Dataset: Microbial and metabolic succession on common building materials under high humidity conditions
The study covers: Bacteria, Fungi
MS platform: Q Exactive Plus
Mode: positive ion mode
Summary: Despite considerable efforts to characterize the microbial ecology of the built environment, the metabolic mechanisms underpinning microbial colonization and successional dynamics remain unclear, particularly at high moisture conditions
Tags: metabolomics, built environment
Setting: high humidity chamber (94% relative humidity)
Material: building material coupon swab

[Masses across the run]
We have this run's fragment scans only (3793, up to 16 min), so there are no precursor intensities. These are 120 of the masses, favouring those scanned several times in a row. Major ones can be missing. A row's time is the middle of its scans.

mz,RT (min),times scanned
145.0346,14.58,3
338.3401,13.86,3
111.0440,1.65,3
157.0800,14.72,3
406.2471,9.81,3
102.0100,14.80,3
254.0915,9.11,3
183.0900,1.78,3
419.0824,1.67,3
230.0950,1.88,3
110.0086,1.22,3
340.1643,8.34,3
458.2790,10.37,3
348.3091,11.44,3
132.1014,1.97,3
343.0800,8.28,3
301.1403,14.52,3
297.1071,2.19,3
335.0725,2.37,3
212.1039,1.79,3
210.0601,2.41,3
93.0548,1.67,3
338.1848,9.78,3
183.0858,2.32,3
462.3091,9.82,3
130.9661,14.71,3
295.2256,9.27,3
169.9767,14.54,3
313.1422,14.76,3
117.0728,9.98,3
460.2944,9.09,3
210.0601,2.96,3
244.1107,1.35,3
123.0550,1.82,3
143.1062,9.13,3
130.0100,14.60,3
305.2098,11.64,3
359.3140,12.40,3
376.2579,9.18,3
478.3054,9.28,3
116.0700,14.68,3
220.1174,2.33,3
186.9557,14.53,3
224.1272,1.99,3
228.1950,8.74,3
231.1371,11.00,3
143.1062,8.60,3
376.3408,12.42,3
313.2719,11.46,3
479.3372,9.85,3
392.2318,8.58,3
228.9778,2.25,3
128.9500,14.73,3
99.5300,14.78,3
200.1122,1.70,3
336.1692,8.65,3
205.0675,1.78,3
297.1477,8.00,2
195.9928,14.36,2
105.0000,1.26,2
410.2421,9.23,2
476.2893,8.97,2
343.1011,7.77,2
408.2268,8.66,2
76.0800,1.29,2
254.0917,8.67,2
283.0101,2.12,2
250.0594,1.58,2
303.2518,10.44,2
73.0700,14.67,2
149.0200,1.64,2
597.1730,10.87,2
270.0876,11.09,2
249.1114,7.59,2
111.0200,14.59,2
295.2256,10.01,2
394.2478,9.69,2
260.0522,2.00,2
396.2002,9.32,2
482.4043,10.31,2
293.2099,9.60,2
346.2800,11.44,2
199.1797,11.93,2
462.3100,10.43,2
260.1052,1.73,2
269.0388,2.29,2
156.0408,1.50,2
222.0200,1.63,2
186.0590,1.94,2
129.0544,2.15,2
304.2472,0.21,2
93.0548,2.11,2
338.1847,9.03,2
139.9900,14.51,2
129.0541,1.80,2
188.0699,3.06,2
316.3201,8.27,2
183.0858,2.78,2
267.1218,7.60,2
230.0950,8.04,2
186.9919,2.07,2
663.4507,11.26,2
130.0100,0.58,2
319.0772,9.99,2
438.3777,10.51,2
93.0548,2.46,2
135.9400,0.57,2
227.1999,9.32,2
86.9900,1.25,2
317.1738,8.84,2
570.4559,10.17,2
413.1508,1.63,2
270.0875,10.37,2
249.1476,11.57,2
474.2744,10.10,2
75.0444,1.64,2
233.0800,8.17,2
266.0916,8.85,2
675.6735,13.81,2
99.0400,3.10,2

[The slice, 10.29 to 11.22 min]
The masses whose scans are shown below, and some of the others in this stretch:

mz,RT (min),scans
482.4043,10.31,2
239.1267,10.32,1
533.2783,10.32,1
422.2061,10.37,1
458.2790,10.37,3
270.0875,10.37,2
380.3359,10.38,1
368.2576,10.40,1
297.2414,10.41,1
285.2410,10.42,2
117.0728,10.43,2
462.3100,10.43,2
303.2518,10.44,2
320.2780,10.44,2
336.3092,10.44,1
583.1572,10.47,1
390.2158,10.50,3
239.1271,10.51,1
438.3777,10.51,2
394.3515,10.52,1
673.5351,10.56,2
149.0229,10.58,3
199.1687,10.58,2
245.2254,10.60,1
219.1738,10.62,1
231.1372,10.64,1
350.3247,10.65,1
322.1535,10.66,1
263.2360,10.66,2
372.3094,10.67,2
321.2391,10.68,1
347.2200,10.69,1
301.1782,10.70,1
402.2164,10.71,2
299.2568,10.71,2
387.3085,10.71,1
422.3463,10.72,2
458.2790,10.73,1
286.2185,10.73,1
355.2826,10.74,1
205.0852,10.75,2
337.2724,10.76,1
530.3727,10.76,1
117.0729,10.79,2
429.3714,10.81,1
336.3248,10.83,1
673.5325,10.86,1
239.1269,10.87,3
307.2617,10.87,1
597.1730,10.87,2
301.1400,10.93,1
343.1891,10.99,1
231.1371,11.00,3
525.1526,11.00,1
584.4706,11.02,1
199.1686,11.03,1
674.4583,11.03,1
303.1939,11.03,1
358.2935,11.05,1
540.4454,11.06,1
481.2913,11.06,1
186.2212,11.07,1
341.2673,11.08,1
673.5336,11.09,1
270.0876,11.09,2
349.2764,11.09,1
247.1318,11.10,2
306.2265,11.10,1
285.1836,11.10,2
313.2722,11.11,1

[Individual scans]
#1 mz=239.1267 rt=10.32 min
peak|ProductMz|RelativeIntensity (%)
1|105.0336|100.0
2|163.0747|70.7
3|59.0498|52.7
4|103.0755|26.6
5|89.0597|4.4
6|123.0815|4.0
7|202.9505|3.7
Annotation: C13H19O4+; most likely C13H18O4 as [M+H]+. No structure assigned.
Peak formulas, by exact mass: 59.0498 = C3H7O+; 89.0597 = C4H9O2+; 103.0755 = C5H11O2+; 105.0336 = C7H5O+; 163.0747 = C10H11O2+ (loss of C3H8O2)
Chance of each structure for C13H18O4 [M+H]+: 2-[2-(2-methoxyethoxy)ethoxy]-1-phenylethanone, COCCOCCOCC(=O)c1ccccc1 (0.14); 1-(2-hydroxypropoxy)propan-2-yl benzoate, CC(O)COCC(C)OC(=O)c1ccccc1 (0.09); other (0.77)

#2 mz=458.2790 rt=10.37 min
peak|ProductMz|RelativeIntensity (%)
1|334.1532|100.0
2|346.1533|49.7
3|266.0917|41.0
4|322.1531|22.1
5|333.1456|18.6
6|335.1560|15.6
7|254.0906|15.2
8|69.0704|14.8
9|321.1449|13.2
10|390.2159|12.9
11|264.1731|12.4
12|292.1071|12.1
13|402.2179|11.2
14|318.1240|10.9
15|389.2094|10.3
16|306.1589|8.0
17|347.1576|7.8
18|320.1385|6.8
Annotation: C29H36N3O2+; most likely C29H35N3O2 as [M+H]+. No structure assigned. Likely class: Indoles and derivatives.
Peak formulas, by exact mass: 69.0704 = C5H9+; 264.1731 = C19H22N+; 266.0917 = C15H12N3O2+; 292.1071 = C17H14N3O2+; 306.1589 = C19H20N3O+; 318.1240 = C19H16N3O2+; 320.1385 = C19H18N3O2+; 322.1531 = C19H20N3O2+; 333.1456 = C20H19N3O2+•; 334.1532 = C20H20N3O2+; 346.1533 = C21H20N3O2+; 389.2094 = C24H27N3O2+•; 390.2159 = C24H28N3O2+ (loss of C5H8); 402.2179 = C25H28N3O2+ (loss of C4H8)
Chance of each structure for C29H35N3O2 [M+H]+: C=CC(C)(C)c1[nH]c2c(CC=C(C)C)cc(CC=C(C)C)cc2c1C=c1nc(O)c(=C)[nH]c1=O (0.09); C=CC(C)(C)c1[nH]c2ccc(CC=C(C)C)c(CC=C(C)C)c2c1C=c1nc(O)c(=C)[nH]c1=O (0.03); other (0.88)

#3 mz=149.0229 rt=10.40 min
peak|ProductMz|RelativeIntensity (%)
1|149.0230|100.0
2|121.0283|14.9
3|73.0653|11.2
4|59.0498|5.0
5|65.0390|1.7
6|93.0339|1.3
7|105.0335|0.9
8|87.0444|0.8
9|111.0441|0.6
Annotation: Ion formula C8H5O3+; adduct and structure open.
Peak formulas, by exact mass: 65.0390 = C5H5+ (loss of C3O3); 93.0339 = C6H5O+ (loss of C2O2); 105.0335 = C7H5O+ (loss of CO2); 121.0283 = C7H5O2+ (loss of CO); 149.0230 = C8H5O3+ (precursor)

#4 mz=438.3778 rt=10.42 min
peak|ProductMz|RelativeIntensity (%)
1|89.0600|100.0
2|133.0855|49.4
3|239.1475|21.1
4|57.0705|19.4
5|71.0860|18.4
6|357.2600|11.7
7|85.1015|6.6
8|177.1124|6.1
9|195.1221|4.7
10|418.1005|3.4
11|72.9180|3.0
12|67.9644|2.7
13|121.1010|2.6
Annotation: C23H52NO6+; most likely C23H48O6 as [M+NH4]+. No structure assigned. Likely class: Organooxygen compounds.
Peak formulas, by exact mass: 57.0705 = C4H9+; 71.0860 = C5H11+; 85.1015 = C6H13+; 195.1221 = C8H19O5+; 239.1475 = C10H23O6+

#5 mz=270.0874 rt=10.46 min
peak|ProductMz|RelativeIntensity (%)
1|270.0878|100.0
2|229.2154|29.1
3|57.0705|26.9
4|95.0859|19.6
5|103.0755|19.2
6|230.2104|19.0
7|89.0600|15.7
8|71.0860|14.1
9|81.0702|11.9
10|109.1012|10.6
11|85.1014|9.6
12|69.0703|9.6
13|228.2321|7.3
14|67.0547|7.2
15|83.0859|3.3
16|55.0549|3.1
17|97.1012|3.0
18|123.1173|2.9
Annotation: Ion formula probably C14H12N3O3+. The call may need more than this one scan.

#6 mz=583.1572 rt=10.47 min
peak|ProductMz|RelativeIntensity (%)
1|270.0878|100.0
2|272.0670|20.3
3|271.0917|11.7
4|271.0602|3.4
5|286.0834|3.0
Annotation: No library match. Formula candidates: C25H31N2O12S+, score 0.09.

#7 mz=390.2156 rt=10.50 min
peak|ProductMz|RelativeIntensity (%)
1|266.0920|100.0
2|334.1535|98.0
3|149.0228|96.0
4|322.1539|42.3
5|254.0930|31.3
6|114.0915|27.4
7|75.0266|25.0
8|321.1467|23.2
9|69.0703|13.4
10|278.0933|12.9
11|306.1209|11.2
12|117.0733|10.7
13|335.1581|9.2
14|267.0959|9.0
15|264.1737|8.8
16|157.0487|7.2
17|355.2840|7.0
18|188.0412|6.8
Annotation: C24H28N3O2+; most likely C24H27N3O2 as [M+H]+. No structure assigned.
Peak formulas, by exact mass: 69.0703 = C5H9+; 114.0915 = C6H12NO+; 254.0930 = C14H12N3O2+; 264.1737 = C19H22N+; 266.0920 = C15H12N3O2+; 278.0933 = C16H12N3O2+; 321.1467 = C19H19N3O2+•; 322.1539 = C19H20N3O2+ (loss of C5H8); 334.1535 = C20H20N3O2+ (loss of C4H8)
Chance of each structure for C24H27N3O2 [M+H]+: C=CC(C)(C)c1[nH]c2ccc(CC=C(C)C)cc2c1C=c1nc(O)c(=C)[nH]c1=O (0.08); C=CC(C)(C)c1[nH]c2c(CC=C(C)C)cccc2c1C=c1nc(O)c(=C)[nH]c1=O (0.06); C=CC(C)(C)c1[nH]c2cc(CC=C(C)C)ccc2c1C=c1nc(O)c(=C)nc1O (0.06); other (0.80)

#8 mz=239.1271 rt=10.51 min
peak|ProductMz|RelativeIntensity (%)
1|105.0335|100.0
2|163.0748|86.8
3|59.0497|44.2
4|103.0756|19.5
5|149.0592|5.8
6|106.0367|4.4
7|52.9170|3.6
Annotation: C13H19O4+; most likely C13H18O4 as [M+H]+. No structure assigned.
Peak formulas, by exact mass: 59.0497 = C3H7O+; 103.0756 = C5H11O2+; 105.0335 = C7H5O+; 149.0592 = C9H9O2+ (loss of C4H10O2); 163.0748 = C10H11O2+ (loss of C3H8O2)
Chance of each structure for C13H18O4 [M+H]+: 2-[2-(2-methoxyethoxy)ethoxy]-1-phenylethanone, COCCOCCOCC(=O)c1ccccc1 (0.14); 1-(2-hydroxypropoxy)propan-2-yl benzoate, CC(O)COCC(C)OC(=O)c1ccccc1 (0.09); other (0.77)

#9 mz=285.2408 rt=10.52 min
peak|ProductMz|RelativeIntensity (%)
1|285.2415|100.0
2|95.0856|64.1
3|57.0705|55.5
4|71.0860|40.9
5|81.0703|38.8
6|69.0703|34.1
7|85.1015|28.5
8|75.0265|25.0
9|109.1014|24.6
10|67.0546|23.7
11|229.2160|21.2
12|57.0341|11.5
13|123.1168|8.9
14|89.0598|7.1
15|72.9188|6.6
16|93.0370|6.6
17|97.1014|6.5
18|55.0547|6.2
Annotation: Ion formula C17H33O3+; adduct and structure open.
Peak formulas, by exact mass: 55.0547 = C4H7+; 57.0341 = C3H5O+; 57.0705 = C4H9+; 67.0546 = C5H7+; 69.0703 = C5H9+; 71.0860 = C5H11+; 81.0703 = C6H9+; 85.1015 = C6H13+; 95.0856 = C7H11+; 97.1014 = C7H13+; 109.1014 = C8H13+; 123.1168 = C9H15+; 229.2160 = C14H29O2+ (loss of C3H4O); 285.2415 = C17H33O3+ (precursor)

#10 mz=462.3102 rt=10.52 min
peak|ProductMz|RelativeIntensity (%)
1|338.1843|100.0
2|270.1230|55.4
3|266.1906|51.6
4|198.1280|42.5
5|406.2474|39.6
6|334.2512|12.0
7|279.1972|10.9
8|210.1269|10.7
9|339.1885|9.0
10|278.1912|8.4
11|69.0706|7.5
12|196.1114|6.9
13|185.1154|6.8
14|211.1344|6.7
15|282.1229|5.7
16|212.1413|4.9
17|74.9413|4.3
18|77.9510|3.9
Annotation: C29H39N3O2, [M+H]+: echinulin or an isomer (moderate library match). C=CC(C)(C)c1[nH]c2c(CC=C(C)C)cc(CC=C(C)C)cc2c1CC1NC(=O)C(C)NC1=O.
Peak formulas, by exact mass: 196.1114 = C14H14N+; 198.1280 = C14H16N+; 210.1269 = C15H16N+; 266.1906 = C19H24N+; 270.1230 = C15H16N3O2+; 278.1912 = C20H24N+; 279.1972 = C20H25N+•; 282.1229 = C16H16N3O2+; 334.2512 = C24H32N+; 338.1843 = C20H24N3O2+; 406.2474 = C25H32N3O2+ (loss of C4H8)

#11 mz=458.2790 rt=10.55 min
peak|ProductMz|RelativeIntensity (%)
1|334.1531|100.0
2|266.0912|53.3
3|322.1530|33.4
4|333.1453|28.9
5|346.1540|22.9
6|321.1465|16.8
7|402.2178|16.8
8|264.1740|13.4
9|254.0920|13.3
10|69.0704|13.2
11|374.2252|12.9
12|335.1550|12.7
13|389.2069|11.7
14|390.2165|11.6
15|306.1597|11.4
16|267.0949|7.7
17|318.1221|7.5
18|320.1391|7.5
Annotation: C29H36N3O2+; most likely C29H35N3O2 as [M+H]+. No structure assigned.
Peak formulas, by exact mass: 69.0704 = C5H9+; 254.0920 = C14H12N3O2+; 264.1740 = C19H22N+; 266.0912 = C15H12N3O2+; 306.1597 = C19H20N3O+; 318.1221 = C19H16N3O2+; 320.1391 = C19H18N3O2+; 321.1465 = C19H19N3O2+•; 322.1530 = C19H20N3O2+; 333.1453 = C20H19N3O2+•; 334.1531 = C20H20N3O2+; 346.1540 = C21H20N3O2+; 374.2252 = C26H30O2+•; 390.2165 = C24H28N3O2+ (loss of C5H8); 402.2178 = C25H28N3O2+ (loss of C4H8)
Chance of each structure for C29H35N3O2 [M+H]+: C=CC(C)(C)c1[nH]c2c(CC=C(C)C)cc(CC=C(C)C)cc2c1C=c1nc(O)c(=C)[nH]c1=O (0.09); C=CC(C)(C)c1[nH]c2ccc(CC=C(C)C)c(CC=C(C)C)c2c1C=c1nc(O)c(=C)[nH]c1=O (0.03); other (0.88)

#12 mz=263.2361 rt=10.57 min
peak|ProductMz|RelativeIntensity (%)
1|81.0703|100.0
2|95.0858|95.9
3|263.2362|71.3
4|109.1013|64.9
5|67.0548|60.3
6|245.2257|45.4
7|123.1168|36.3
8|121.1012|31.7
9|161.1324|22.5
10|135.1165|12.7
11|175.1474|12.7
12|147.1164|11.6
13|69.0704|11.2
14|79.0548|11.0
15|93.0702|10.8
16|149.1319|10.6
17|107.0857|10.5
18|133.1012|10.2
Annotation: Ion formula C18H31O+; adduct and structure open.
Peak formulas, by exact mass: 67.0548 = C5H7+; 69.0704 = C5H9+; 79.0548 = C6H7+; 81.0703 = C6H9+; 93.0702 = C7H9+; 95.0858 = C7H11+; 107.0857 = C8H11+; 109.1013 = C8H13+; 121.1012 = C9H13+; 123.1168 = C9H15+; 133.1012 = C10H13+; 135.1165 = C10H15+; 147.1164 = C11H15+; 149.1319 = C11H17+; 161.1324 = C12H17+; 175.1474 = C13H19+ (loss of C5H12O); 245.2257 = C18H29+ (loss of H2O); 263.2362 = C18H31O+ (precursor)

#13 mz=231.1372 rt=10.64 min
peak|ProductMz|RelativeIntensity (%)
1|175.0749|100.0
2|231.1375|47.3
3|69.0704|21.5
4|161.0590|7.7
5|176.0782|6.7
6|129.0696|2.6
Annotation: Ion formula C15H19O2+; adduct and structure open.
Peak formulas, by exact mass: 69.0704 = C5H9+; 161.0590 = C10H9O2+ (loss of C5H10); 175.0749 = C11H11O2+ (loss of C4H8); 231.1375 = C15H19O2+ (precursor)

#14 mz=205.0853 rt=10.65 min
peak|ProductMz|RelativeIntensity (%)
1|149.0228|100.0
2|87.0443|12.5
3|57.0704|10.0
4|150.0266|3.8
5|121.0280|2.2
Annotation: Ion formula C12H13O3+; adduct and structure open.
Peak formulas, by exact mass: 57.0704 = C4H9+; 87.0443 = C4H7O2+; 149.0228 = C8H5O3+ (loss of C4H8)

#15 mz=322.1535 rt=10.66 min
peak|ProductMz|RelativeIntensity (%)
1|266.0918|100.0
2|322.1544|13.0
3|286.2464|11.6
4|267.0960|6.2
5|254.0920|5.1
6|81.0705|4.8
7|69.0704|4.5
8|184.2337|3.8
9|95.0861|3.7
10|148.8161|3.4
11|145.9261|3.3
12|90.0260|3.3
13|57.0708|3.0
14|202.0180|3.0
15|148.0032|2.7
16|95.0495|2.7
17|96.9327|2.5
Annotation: C19H20N3O2+; most likely C19H19N3O2 as [M+H]+. No structure assigned.
Peak formulas, by exact mass: 69.0704 = C5H9+; 81.0705 = C6H9+; 254.0920 = C14H12N3O2+ (loss of C5H8); 266.0918 = C15H12N3O2+ (loss of C4H8); 322.1544 = C19H20N3O2+ (precursor)
Chance of each structure for C19H19N3O2 [M+H]+: C=CC(C)(C)c1[nH]c2ccccc2c1C=c1nc(O)c(=C)[nH]c1=O (0.41); CC(C)=CCc1cccc2c3c([nH]c12)-c1nc(O)cc(=O)n1CC3 (in silico) (0.04); other (0.55)

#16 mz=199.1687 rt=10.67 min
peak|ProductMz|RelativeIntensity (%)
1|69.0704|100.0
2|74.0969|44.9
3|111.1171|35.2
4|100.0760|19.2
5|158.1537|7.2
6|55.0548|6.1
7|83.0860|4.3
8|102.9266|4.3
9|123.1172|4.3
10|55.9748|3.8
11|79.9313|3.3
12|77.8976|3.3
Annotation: C12H23O2+; most likely C12H22O2 as [M+H]+. No structure assigned.
Peak formulas, by exact mass: 55.0548 = C4H7+; 69.0704 = C5H9+; 83.0860 = C6H11+; 111.1171 = C8H15+ (loss of C4H8O2); 123.1172 = C9H15+ (loss of C3H8O2)

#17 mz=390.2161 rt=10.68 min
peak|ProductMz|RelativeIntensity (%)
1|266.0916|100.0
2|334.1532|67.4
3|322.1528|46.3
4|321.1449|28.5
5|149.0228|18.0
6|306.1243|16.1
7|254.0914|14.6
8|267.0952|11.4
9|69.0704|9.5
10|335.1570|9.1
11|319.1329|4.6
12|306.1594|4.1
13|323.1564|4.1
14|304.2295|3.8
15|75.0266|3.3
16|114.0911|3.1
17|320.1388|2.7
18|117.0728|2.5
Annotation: C24H28N3O2+; most likely C24H27N3O2 as [M+H]+. No structure assigned.
Peak formulas, by exact mass: 69.0704 = C5H9+; 254.0914 = C14H12N3O2+; 266.0916 = C15H12N3O2+; 306.1243 = C18H16N3O2+ (loss of C6H12); 306.1594 = C19H20N3O+ (loss of C5H8O); 334.1532 = C20H20N3O2+ (loss of C4H8)
Chance of each structure for C24H27N3O2 [M+H]+: C=CC(C)(C)c1[nH]c2ccc(CC=C(C)C)cc2c1C=c1nc(O)c(=C)[nH]c1=O (0.08); C=CC(C)(C)c1[nH]c2c(CC=C(C)C)cccc2c1C=c1nc(O)c(=C)[nH]c1=O (0.06); C=CC(C)(C)c1[nH]c2cc(CC=C(C)C)ccc2c1C=c1nc(O)c(=C)nc1O (0.06); other (0.80)

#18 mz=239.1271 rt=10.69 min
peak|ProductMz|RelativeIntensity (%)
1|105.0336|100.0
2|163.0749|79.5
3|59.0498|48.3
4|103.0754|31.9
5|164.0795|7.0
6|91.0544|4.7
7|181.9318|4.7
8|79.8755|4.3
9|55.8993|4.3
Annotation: C13H19O4+; most likely C13H18O4 as [M+H]+. No structure assigned.
Peak formulas, by exact mass: 59.0498 = C3H7O+; 91.0544 = C7H7+; 103.0754 = C5H11O2+; 105.0336 = C7H5O+; 163.0749 = C10H11O2+ (loss of C3H8O2)
Chance of each structure for C13H18O4 [M+H]+: 2-[2-(2-methoxyethoxy)ethoxy]-1-phenylethanone, COCCOCCOCC(=O)c1ccccc1 (0.14); 1-(2-hydroxypropoxy)propan-2-yl benzoate, CC(O)COCC(C)OC(=O)c1ccccc1 (0.09); other (0.77)

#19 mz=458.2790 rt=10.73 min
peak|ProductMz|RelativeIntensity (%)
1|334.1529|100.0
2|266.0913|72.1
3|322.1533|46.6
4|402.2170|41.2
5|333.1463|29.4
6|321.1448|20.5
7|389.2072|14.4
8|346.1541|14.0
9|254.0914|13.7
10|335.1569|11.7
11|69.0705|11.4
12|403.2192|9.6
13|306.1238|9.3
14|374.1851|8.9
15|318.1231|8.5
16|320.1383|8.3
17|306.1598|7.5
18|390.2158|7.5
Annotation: C29H36N3O2+; most likely C29H35N3O2 as [M+H]+. No structure assigned.
Peak formulas, by exact mass: 69.0705 = C5H9+; 254.0914 = C14H12N3O2+; 266.0913 = C15H12N3O2+; 306.1238 = C18H16N3O2+; 306.1598 = C19H20N3O+; 318.1231 = C19H16N3O2+; 320.1383 = C19H18N3O2+; 322.1533 = C19H20N3O2+; 333.1463 = C20H19N3O2+•; 334.1529 = C20H20N3O2+; 346.1541 = C21H20N3O2+; 374.1851 = C23H24N3O2+ (loss of C6H12); 390.2158 = C24H28N3O2+ (loss of C5H8); 402.2170 = C25H28N3O2+ (loss of C4H8)
Chance of each structure for C29H35N3O2 [M+H]+: C=CC(C)(C)c1[nH]c2c(CC=C(C)C)cc(CC=C(C)C)cc2c1C=c1nc(O)c(=C)[nH]c1=O (0.09); C=CC(C)(C)c1[nH]c2ccc(CC=C(C)C)c(CC=C(C)C)c2c1C=c1nc(O)c(=C)[nH]c1=O (0.03); other (0.88)

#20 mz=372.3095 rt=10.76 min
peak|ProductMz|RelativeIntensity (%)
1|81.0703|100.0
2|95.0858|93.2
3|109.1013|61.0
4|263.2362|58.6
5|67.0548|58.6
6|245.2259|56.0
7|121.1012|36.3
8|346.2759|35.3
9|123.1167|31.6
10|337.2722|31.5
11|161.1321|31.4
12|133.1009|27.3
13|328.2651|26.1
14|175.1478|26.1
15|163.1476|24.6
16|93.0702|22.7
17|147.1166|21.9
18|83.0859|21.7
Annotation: Tentative: MG 18:2 (C21H38O4, [M+NH4]+).
Peak formulas, by exact mass: 81.0703 = C6H9+; 83.0859 = C6H11+; 93.0702 = C7H9+; 95.0858 = C7H11+; 109.1013 = C8H13+; 121.1012 = C9H13+; 123.1167 = C9H15+; 133.1009 = C10H13+; 147.1166 = C11H15+; 161.1321 = C12H17+; 163.1476 = C12H19+; 175.1478 = C13H19+; 245.2259 = C18H29+; 263.2362 = C18H31O+; 337.2722 = C21H37O3+ (loss of H2O + NH3)

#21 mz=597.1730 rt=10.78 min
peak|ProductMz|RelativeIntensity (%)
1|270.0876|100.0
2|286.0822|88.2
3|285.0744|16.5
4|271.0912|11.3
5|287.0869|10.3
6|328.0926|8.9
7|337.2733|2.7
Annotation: Ion formula probably C34H29O10+.
Peak formulas, by exact mass: 270.0876 = C16H14O4+•; 285.0744 = C16H13O5+; 286.0822 = C16H14O5+•

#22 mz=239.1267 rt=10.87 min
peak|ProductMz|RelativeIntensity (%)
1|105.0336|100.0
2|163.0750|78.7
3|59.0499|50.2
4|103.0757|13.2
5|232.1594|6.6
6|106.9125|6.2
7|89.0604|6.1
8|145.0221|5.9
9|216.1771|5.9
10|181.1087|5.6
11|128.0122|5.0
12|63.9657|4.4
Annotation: C13H19O4+; most likely C13H18O4 as [M+H]+. No structure assigned.
Peak formulas, by exact mass: 59.0499 = C3H7O+; 89.0604 = C4H9O2+; 103.0757 = C5H11O2+; 105.0336 = C7H5O+; 163.0750 = C10H11O2+ (loss of C3H8O2)
Chance of each structure for C13H18O4 [M+H]+: 2-[2-(2-methoxyethoxy)ethoxy]-1-phenylethanone, COCCOCCOCC(=O)c1ccccc1 (0.14); 1-(2-hydroxypropoxy)propan-2-yl benzoate, CC(O)COCC(C)OC(=O)c1ccccc1 (0.09); other (0.77)

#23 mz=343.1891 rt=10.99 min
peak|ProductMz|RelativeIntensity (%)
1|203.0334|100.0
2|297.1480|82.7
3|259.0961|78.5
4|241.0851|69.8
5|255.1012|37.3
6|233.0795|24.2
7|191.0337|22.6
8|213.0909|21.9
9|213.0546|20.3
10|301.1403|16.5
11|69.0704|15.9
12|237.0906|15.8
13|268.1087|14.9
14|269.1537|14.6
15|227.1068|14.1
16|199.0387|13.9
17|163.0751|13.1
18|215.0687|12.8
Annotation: C21H27O4+; most likely C21H26O4 as [M+H]+. No structure assigned.
Peak formulas, by exact mass: 69.0704 = C5H9+; 163.0751 = C10H11O2+; 191.0337 = C10H7O4+; 199.0387 = C12H7O3+; 203.0334 = C11H7O4+; 213.0546 = C13H9O3+; 213.0909 = C14H13O2+; 227.1068 = C15H15O2+; 233.0795 = C13H13O4+; 241.0851 = C15H13O3+; 255.1012 = C16H15O3+ (loss of C5H12O); 259.0961 = C15H15O4+ (loss of C6H12); 268.1087 = C17H16O3+•; 269.1537 = C18H21O2+ (loss of C3H6O2); 297.1480 = C19H21O3+ (loss of C2H6O)

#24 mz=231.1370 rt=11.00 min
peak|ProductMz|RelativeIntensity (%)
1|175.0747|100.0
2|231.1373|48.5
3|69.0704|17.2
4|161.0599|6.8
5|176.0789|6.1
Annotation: Ion formula C15H19O2+; adduct and structure open.
Peak formulas, by exact mass: 69.0704 = C5H9+; 161.0599 = C10H9O2+ (loss of C5H10); 175.0747 = C11H11O2+ (loss of C4H8); 231.1373 = C15H19O2+ (precursor)

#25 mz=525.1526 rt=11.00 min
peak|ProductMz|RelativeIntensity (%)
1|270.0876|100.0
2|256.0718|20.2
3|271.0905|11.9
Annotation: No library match. Formula candidates: C23H29N2O10S+, score 0.14; C19H29N2O15+, score 0.12.

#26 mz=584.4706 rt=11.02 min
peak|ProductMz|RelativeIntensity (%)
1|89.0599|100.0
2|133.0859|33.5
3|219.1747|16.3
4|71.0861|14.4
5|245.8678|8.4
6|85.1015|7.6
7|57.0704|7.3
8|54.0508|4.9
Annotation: [M+NH4]+ of C30H62O9; a weak lead is CCCCCCCCCCCCCCOCCOCCOCCOCCOCCOCCOCCOCCO or something close to it.
Peak formulas, by exact mass: 57.0704 = C4H9+; 71.0861 = C5H11+; 85.1015 = C6H13+; 89.0599 = C4H9O2+; 133.0859 = C6H13O3+; 219.1747 = C15H23O+

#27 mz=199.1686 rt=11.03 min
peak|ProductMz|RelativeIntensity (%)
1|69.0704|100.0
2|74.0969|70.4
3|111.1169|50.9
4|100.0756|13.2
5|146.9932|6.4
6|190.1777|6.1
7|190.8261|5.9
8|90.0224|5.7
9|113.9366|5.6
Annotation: C12H23O2+; most likely C12H22O2 as [M+H]+. No structure assigned.
Peak formulas, by exact mass: 69.0704 = C5H9+; 111.1169 = C8H15+ (loss of C4H8O2)

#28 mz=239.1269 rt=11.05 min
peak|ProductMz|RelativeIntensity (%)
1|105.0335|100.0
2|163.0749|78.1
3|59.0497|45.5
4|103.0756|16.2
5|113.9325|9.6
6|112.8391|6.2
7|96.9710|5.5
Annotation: C13H19O4+; most likely C13H18O4 as [M+H]+. No structure assigned.
Peak formulas, by exact mass: 59.0497 = C3H7O+; 103.0756 = C5H11O2+; 105.0335 = C7H5O+; 163.0749 = C10H11O2+ (loss of C3H8O2)
Chance of each structure for C13H18O4 [M+H]+: 2-[2-(2-methoxyethoxy)ethoxy]-1-phenylethanone, COCCOCCOCC(=O)c1ccccc1 (0.14); 1-(2-hydroxypropoxy)propan-2-yl benzoate, CC(O)COCC(C)OC(=O)c1ccccc1 (0.09); other (0.77)

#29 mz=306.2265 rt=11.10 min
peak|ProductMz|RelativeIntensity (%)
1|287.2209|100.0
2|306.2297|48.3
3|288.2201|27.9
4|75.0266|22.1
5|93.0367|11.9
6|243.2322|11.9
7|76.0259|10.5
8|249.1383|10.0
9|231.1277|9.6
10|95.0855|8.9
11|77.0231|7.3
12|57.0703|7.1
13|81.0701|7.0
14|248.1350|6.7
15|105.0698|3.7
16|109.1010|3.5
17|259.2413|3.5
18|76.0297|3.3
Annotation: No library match. Formula: undetermined. Fragments with one fitting formula: 95.0855 C7H11+, 81.0701 C6H9+, 77.0231 C2H5O3+, 57.0703 C4H9+.

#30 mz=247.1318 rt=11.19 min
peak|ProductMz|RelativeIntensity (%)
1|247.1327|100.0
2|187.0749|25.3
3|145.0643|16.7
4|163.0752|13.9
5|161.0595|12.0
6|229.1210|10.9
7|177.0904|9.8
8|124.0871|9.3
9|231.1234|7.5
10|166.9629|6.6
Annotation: Ion formula C15H19O3+; adduct and structure open.
Peak formulas, by exact mass: 145.0643 = C10H9O+; 161.0595 = C10H9O2+ (loss of C5H10O); 163.0752 = C10H11O2+ (loss of C5H8O); 177.0904 = C11H13O2+ (loss of C4H6O); 187.0749 = C12H11O2+ (loss of C3H8O); 229.1210 = C15H17O2+ (loss of H2O); 247.1327 = C15H19O3+ (precursor)

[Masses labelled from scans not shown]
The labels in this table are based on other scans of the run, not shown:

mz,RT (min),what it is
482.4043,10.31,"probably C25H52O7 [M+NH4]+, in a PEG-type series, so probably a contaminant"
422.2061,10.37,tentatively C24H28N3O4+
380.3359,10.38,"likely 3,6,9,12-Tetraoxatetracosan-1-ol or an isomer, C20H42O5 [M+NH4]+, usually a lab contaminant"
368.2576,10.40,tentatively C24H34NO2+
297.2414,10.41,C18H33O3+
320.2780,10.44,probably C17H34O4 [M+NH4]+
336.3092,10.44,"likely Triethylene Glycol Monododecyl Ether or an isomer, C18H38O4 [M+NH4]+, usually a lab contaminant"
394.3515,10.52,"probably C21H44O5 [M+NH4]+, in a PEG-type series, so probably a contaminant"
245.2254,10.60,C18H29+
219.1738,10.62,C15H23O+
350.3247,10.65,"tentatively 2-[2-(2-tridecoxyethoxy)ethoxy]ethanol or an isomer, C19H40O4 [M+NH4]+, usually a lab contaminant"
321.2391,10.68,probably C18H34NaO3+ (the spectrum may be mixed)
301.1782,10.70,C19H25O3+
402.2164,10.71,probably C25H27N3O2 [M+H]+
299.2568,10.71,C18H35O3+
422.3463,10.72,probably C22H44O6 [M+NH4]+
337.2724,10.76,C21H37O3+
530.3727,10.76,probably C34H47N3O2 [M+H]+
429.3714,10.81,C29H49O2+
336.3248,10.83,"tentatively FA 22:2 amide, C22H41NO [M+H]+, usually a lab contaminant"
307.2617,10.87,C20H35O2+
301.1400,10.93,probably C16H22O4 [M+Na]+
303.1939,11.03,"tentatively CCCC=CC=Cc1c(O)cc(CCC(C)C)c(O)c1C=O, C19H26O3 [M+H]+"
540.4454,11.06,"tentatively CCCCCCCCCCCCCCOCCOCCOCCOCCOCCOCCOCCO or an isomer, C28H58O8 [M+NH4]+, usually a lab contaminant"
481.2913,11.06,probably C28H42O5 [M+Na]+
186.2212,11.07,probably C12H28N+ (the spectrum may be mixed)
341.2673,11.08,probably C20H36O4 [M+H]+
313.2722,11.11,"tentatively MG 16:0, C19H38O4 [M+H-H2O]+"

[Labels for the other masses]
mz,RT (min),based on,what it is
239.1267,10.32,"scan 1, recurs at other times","probably C13H18O4 [M+H]+ (perhaps background, or a peak's tail)"
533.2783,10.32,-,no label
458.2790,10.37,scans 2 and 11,probably C29H35N3O2 [M+H]+
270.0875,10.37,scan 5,tentatively C14H12N3O3+
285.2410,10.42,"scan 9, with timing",probably [M+H-H2O]+ of the molecule that gives 320.2780 (C17H34O4)
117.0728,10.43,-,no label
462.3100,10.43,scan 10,"tentatively echinulin or an isomer, C29H39N3O2 [M+H]+"
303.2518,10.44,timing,probably [M+H]+ of the molecule that gives 320.2780 (C17H34O4)
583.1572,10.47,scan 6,no label
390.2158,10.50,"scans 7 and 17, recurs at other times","probably C24H27N3O2 [M+H]+ (perhaps background, or a peak's tail)"
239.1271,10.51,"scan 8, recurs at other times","probably C13H18O4 [M+H]+ (perhaps background, or a peak's tail)"
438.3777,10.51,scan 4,"probably C23H48O6 [M+NH4]+, in a PEG-type series, so probably a contaminant"
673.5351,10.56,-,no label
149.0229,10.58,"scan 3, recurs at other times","C8H5O3+ (perhaps background, or a peak's tail)"
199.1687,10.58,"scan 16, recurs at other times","probably C12H22O2 [M+H]+ (perhaps background, or a peak's tail)"
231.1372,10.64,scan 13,C15H19O2+
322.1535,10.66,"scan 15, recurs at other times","probably C19H19N3O2 [M+H]+ (perhaps background, or a peak's tail)"
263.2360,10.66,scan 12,C18H31O+
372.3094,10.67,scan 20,"tentatively MG 18:2 or an isomer, C21H38O4 [M+NH4]+"
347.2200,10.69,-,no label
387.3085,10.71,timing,probably [M+H-H2O]+ of the molecule that gives 422.3463 (C22H44O6)
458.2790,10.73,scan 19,probably C29H35N3O2 [M+H]+
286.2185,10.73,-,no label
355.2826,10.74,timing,probably [M+H]+ of the molecule that gives 372.3094 (tentatively MG 18:2 or an isomer)
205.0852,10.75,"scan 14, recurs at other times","C12H13O3+ (perhaps background, or a peak's tail)"
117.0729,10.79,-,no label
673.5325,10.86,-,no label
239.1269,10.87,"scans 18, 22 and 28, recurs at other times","probably C13H18O4 [M+H]+ (perhaps background, or a peak's tail)"
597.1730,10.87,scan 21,tentatively C34H29O10+
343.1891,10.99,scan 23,probably C21H26O4 [M+H]+
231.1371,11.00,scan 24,C15H19O2+
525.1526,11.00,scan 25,no label
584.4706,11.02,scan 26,"tentatively CCCCCCCCCCCCCCOCCOCCOCCOCCOCCOCCOCCOCCO or an isomer, C30H62O9 [M+NH4]+, usually a lab contaminant"
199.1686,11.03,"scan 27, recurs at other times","probably C12H22O2 [M+H]+ (perhaps background, or a peak's tail)"
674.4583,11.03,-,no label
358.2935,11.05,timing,probably [M+NH4]+ of the molecule that gives 341.2673 (C20H36O4)
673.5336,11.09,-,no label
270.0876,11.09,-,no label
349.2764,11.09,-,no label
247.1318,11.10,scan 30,C15H19O3+
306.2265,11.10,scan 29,no label
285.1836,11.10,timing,probably [M+H-H2O]+ of the molecule that gives 303.1939 (tentatively CCCC=CC=Cc1c(O)cc(CCC(C)C)c(O)c1C=O)

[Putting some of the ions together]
- At 10.44 min, 3 masses probably come from one molecule, C17H34O4: 320.2780 [M+NH4]+, 303.2518 [M+H]+ and 285.2410 [M+H-H2O]+.
- At 10.67 min, 2 masses probably come from one molecule, tentatively MG 18:2 or an isomer (C21H38O4): 372.3094 [M+NH4]+ and 355.2826 [M+H]+.
- At 10.72 min, 2 masses probably come from one molecule, C22H44O6: 422.3463 [M+NH4]+ and 387.3085 [M+H-H2O]+.
- At 11.03 min, 2 masses probably come from one molecule, tentatively CCCC=CC=Cc1c(O)cc(CCC(C)C)c(O)c1C=O (C19H26O3): 303.1939 [M+H]+ and 285.1836 [M+H-H2O]+.
- At 11.08 min, 2 masses probably come from one molecule, C20H36O4: 341.2673 [M+H]+ and 358.2935 [M+NH4]+.